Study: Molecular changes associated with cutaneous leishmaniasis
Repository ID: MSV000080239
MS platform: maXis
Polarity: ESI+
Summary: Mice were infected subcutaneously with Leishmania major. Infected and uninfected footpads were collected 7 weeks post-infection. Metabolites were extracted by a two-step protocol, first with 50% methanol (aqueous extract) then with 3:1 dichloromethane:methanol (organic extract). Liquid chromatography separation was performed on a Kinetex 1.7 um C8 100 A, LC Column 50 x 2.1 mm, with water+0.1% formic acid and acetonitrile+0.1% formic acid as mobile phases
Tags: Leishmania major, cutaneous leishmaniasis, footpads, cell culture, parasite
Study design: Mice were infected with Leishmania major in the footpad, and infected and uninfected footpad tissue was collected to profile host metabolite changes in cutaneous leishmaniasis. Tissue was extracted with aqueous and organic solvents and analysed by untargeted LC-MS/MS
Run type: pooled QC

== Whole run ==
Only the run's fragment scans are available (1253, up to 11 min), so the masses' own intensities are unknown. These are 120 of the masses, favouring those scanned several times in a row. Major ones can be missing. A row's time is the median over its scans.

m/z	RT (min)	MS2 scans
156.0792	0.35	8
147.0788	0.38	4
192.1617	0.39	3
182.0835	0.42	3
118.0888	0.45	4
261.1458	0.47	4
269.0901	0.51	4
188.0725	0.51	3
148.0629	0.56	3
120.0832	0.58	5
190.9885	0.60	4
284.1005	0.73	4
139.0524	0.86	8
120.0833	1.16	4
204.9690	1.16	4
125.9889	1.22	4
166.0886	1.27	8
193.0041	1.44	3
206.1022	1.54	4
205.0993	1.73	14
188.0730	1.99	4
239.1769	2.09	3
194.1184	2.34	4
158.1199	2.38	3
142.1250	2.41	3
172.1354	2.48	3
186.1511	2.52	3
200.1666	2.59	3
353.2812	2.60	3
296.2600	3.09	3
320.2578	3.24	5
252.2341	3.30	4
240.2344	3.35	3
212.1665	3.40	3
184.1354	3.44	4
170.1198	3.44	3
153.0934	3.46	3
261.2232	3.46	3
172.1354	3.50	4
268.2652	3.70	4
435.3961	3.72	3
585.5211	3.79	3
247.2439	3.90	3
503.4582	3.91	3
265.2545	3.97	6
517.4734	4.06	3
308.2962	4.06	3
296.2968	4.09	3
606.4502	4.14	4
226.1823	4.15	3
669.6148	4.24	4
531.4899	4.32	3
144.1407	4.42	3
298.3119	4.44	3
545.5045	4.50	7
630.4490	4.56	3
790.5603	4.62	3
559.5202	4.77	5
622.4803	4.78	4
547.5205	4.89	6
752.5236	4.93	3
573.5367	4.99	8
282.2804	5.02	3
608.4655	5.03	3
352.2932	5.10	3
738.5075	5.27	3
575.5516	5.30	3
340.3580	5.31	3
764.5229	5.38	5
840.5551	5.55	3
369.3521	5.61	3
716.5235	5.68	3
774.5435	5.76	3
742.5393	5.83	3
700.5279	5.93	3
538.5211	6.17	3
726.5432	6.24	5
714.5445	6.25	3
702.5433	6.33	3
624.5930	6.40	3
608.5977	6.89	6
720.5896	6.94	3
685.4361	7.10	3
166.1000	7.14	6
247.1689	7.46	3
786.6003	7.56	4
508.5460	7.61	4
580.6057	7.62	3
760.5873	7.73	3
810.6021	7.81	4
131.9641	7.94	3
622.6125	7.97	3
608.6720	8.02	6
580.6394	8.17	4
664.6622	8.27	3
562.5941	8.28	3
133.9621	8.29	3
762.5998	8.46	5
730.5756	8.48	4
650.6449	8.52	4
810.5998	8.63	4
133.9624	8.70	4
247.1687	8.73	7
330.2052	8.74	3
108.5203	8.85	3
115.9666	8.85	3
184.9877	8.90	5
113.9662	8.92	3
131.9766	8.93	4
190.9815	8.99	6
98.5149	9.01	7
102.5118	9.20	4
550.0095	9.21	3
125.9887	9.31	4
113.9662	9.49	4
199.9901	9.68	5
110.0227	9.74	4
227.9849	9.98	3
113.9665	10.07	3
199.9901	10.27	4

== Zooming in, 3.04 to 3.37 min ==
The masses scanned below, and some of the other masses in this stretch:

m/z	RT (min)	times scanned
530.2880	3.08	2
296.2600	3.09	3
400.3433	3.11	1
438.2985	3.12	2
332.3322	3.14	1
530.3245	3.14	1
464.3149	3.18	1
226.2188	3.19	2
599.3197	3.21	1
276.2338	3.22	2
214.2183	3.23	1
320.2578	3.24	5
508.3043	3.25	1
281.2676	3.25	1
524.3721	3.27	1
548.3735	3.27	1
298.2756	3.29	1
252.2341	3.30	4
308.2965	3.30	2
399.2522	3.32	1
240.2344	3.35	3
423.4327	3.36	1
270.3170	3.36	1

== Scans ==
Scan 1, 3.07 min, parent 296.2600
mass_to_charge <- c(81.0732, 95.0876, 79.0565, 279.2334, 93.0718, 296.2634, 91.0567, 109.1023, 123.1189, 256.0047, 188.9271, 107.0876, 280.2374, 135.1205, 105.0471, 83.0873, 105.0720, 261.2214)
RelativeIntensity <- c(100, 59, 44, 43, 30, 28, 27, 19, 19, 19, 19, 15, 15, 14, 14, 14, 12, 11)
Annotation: Best ion formula, uncertain: C18H34NO2+. This ion alone may not settle the call. Much of the strong signal is not assigned to this ion.

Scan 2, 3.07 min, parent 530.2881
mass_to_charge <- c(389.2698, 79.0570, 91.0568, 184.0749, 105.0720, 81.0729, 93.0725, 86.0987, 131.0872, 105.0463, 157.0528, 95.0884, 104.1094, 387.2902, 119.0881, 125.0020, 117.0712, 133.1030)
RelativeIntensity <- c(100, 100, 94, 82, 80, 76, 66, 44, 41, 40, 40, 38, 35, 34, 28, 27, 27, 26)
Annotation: Composition C24H46NNaO8P+; not identified further. This ion alone may not settle the call. Much of the strong signal is not assigned to this ion.

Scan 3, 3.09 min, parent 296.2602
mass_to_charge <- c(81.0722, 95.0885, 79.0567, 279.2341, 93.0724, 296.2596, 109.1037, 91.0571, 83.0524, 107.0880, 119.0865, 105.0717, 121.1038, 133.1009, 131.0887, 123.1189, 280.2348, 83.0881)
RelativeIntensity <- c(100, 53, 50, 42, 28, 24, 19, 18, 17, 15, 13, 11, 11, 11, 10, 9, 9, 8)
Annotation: Best ion formula, uncertain: C18H34NO2+. This ion alone may not settle the call. Much of the strong signal is not assigned to this ion.

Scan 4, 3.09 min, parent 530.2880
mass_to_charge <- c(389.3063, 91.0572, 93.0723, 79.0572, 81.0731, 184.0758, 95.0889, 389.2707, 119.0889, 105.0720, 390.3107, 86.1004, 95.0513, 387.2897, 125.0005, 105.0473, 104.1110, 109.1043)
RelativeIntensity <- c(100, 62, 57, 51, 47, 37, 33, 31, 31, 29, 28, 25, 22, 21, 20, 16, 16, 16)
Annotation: Composition C26H45NO8P+; not identified further. Much of the strong signal is not assigned to this ion.

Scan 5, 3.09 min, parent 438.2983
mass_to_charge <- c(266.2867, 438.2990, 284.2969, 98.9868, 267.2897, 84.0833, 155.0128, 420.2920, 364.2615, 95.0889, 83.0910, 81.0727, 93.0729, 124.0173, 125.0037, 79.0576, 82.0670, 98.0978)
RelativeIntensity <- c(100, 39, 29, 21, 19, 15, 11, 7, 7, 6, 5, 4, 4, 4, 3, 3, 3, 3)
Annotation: Level 3: C21H44NO6P | [M+H]+ | LPE O-16:1 or isomer.
Assigned peaks: 98.0978 C6H12N+; 266.2867 C18H36N+; 284.2969 C18H38NO+; 364.2615 C18H39NO4P+; 438.2990 C21H45NO6P+ (precursor)

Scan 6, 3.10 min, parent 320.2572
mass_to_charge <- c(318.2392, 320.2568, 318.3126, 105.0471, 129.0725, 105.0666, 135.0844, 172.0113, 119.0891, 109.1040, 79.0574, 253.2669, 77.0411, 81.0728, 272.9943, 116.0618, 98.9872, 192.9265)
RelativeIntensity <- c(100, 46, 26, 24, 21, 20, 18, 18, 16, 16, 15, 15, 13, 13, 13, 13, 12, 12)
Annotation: Best ion formula, uncertain: C20H34NO2+. Much of the strong signal is not assigned to this ion.

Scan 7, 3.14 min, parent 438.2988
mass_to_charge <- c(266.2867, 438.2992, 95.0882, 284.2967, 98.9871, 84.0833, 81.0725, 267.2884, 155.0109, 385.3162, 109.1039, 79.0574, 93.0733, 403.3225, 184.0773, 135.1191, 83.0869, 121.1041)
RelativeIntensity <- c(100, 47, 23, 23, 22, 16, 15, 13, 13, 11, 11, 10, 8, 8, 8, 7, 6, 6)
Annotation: Likely the lipid LPE O-16:1 (C21H44NO6P, [M+H]+). Estimated probability 0.75.
Assigned peaks: 83.0869 C6H11+; 155.0109 C3H8O5P+; 266.2867 C18H36N+; 284.2967 C18H38NO+; 438.2992 C21H45NO6P+ (precursor)

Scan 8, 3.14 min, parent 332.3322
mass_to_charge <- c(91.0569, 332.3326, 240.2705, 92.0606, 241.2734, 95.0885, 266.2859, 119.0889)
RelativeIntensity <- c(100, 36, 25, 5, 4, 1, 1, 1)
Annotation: Best ion formula, uncertain: C23H42N+. This scan alone may not settle the call. Much of the strong signal is not assigned to this ion.

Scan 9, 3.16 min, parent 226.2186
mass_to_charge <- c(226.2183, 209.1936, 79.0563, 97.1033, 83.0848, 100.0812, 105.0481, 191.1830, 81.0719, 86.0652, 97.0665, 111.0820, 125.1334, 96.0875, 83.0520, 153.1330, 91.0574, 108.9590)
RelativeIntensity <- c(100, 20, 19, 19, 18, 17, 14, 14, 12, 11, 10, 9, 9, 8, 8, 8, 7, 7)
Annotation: Neutral losses: NH3 to 209.1936, H2O + NH3 to 191.1830. Fragments with one fitting formula: 125.1334 C9H17+. No confident formula. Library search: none.

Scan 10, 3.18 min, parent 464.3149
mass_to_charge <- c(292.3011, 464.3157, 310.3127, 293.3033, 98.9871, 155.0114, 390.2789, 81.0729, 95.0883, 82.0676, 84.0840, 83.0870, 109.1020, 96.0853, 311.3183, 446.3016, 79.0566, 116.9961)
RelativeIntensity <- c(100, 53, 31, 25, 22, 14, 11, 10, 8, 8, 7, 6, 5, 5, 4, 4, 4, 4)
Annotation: Tentative: LPE O-18:2 (C23H46NO6P, [M+H]+). Double-bond position and branching are not determined.
Assigned peaks: 109.1020 C8H13+; 155.0114 C3H8O5P+; 292.3011 C20H38N+; 310.3127 C20H40NO+; 390.2789 C20H41NO4P+; 446.3016 C23H45NO5P+; 464.3157 C23H47NO6P+ (precursor)

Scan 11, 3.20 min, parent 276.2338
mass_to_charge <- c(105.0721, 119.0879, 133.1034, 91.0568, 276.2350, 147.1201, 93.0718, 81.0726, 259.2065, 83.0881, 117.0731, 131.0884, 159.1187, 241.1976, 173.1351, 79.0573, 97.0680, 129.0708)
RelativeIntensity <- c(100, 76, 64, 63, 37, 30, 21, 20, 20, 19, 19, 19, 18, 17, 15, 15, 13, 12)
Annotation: Neutral losses: NH3 to 259.2065, H2O + NH3 to 241.1976. No confident formula. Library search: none.

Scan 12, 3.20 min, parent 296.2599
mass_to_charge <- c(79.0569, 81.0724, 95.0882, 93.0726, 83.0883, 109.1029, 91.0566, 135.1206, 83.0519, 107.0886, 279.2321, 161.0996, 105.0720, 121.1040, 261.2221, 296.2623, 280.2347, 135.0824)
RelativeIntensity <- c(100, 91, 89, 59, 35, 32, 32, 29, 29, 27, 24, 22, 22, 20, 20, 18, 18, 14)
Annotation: Best ion formula, uncertain: C18H34NO2+. This ion alone may not settle the call. Much of the strong signal is not assigned to this ion.

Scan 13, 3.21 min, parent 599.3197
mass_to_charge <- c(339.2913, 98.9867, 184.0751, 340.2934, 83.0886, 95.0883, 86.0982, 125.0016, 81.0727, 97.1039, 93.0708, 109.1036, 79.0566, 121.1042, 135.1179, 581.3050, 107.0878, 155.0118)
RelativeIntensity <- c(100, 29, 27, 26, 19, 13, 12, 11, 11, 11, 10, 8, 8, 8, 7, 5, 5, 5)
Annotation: Fragments with one fitting formula: 135.1179 C10H15+, 93.0708 C7H9+. No confident formula. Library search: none.

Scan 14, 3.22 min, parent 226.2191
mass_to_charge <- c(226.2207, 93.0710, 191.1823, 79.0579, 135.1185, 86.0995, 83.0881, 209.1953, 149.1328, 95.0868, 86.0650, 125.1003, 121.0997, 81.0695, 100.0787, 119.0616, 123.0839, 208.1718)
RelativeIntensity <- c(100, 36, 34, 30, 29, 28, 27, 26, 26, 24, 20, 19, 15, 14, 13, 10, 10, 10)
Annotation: Neutral losses: H2O + NH3 to 191.1823. Fragments with one fitting formula: 95.0868 C7H11+. No confident formula. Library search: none.

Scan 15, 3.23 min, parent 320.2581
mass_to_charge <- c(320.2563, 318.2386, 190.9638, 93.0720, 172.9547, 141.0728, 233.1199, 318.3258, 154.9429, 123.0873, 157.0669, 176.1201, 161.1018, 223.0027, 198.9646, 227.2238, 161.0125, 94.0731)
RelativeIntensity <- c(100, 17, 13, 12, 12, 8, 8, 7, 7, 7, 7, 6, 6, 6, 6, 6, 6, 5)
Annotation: Best ion formula, uncertain: C20H34NO2+.

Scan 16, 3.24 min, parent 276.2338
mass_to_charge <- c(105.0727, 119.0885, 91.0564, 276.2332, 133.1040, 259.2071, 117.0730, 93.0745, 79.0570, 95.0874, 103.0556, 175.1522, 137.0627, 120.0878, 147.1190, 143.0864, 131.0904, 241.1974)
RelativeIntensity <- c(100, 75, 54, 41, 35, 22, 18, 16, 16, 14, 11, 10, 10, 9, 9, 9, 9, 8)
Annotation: Neutral losses: NH3 to 259.2071. Fragments with one fitting formula: 103.0556 C8H7+. No confident formula. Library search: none.

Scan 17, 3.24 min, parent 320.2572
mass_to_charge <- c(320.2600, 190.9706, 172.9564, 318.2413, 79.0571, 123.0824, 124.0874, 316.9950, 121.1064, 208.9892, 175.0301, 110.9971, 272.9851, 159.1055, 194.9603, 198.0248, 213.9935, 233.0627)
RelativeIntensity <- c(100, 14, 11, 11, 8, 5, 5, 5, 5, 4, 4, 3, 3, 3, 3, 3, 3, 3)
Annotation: Best ion formula, uncertain: C20H34NO2+.

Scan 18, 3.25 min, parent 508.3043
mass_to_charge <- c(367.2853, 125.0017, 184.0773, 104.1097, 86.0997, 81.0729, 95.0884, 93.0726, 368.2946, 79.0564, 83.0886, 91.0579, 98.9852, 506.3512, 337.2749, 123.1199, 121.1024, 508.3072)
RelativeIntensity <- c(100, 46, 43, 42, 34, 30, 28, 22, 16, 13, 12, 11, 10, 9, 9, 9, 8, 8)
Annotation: Neutral losses: C2H8NO4P to 367.2853. Fragments with one fitting formula: 121.1024 C9H13+. No confident formula. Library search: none.

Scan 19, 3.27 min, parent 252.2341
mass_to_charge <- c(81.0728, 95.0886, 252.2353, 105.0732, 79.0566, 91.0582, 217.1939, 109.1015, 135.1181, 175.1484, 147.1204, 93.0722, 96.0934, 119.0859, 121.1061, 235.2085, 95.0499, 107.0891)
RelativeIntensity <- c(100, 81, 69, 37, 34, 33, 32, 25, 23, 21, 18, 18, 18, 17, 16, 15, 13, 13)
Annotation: Neutral losses: NH3 to 235.2085. Fragments with one fitting formula: 135.1181 C10H15+, 109.1015 C8H13+, 95.0499 C6H7O+. No confident formula. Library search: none.

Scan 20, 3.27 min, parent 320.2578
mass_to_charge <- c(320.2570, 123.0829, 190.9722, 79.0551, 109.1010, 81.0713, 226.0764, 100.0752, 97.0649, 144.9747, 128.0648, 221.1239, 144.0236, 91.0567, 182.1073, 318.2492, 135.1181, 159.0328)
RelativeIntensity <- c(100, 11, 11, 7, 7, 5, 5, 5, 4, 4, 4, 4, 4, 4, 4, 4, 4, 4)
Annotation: Best ion formula, uncertain: C20H34NO2+.

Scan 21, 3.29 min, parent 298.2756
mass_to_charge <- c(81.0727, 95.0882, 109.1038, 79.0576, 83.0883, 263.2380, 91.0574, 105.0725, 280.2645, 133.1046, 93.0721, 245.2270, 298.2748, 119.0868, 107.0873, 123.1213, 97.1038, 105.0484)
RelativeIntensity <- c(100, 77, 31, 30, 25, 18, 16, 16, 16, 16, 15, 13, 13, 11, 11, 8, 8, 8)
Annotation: Best ion formula, uncertain: C18H36NO2+. This ion alone may not settle the call. Much of the strong signal is not assigned to this ion.

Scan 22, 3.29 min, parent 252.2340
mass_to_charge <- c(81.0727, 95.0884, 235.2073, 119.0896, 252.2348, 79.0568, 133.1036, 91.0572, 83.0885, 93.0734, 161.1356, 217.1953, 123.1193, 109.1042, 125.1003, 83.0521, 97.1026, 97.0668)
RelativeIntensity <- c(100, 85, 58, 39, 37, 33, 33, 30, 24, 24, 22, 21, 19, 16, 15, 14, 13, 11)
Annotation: Best ion formula, uncertain: C16H30NO+. Much of the strong signal is not assigned to this ion.

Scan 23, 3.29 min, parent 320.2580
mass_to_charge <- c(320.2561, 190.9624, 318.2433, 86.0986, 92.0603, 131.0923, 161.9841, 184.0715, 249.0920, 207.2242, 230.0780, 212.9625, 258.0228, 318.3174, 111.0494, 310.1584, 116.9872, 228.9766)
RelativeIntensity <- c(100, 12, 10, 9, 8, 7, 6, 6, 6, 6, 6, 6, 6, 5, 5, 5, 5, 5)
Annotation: No confident formula. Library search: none.

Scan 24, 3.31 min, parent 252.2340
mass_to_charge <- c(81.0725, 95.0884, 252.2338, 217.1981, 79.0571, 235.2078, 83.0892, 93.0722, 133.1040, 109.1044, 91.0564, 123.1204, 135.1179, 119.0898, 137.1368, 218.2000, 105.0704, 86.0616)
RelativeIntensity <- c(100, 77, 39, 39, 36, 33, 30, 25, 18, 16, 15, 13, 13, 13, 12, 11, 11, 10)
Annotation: Best ion formula, uncertain: C16H30NO+. Much of the strong signal is not assigned to this ion.

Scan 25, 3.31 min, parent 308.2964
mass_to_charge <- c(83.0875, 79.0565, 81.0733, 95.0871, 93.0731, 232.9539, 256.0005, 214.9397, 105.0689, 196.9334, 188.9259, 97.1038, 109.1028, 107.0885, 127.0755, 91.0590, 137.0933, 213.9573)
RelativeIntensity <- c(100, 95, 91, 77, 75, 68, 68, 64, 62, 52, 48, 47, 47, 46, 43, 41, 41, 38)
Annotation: Best ion formula, uncertain: C20H38NO+. This spectrum alone may not be enough to confirm it. Much of the strong signal is not assigned to this ion.

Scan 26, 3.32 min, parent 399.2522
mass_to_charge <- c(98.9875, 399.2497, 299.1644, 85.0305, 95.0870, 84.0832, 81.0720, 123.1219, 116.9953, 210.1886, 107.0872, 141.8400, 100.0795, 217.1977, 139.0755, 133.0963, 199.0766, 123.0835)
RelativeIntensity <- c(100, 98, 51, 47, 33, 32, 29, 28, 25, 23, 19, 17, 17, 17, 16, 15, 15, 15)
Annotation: Fragments with one fitting formula: 133.0963 C5H13N2O2+. No confident formula. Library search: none.

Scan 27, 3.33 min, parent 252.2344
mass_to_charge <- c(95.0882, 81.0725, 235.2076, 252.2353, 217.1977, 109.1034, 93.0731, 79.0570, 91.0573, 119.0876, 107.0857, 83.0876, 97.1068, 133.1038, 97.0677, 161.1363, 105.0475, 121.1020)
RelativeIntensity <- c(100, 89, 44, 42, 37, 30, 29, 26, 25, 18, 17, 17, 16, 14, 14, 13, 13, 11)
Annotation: Best ion formula, uncertain: C16H30NO+. Much of the strong signal is not assigned to this ion.

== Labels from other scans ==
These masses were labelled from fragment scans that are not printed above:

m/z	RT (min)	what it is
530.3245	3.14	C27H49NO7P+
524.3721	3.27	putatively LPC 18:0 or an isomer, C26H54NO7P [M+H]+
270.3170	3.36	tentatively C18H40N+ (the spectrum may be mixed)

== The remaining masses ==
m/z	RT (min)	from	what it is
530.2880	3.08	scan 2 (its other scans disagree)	probably C24H46NNaO8P+ (the spectrum may be mixed)
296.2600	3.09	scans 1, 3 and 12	tentatively C18H34NO2+ (the spectrum may be mixed)
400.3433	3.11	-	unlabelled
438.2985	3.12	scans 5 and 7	likely LPE O-16:1, C21H44NO6P [M+H]+
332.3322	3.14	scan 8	tentatively C23H42N+ (the spectrum may be mixed)
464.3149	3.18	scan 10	tentatively LPE O-18:2 or an isomer, C23H46NO6P [M+H]+
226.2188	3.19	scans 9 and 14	unlabelled
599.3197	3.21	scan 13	unlabelled
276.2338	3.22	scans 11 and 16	unlabelled
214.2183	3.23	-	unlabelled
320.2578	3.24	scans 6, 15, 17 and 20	tentatively C20H34NO2+ (the spectrum may be mixed)
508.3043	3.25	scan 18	unlabelled
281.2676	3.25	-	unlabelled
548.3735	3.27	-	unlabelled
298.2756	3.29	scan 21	tentatively C18H36NO2+ (the spectrum may be mixed)
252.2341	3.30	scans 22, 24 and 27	tentatively C16H30NO+ (the spectrum may be mixed)
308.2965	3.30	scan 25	tentatively C20H38NO+ (the spectrum may be mixed)
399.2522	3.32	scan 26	unlabelled
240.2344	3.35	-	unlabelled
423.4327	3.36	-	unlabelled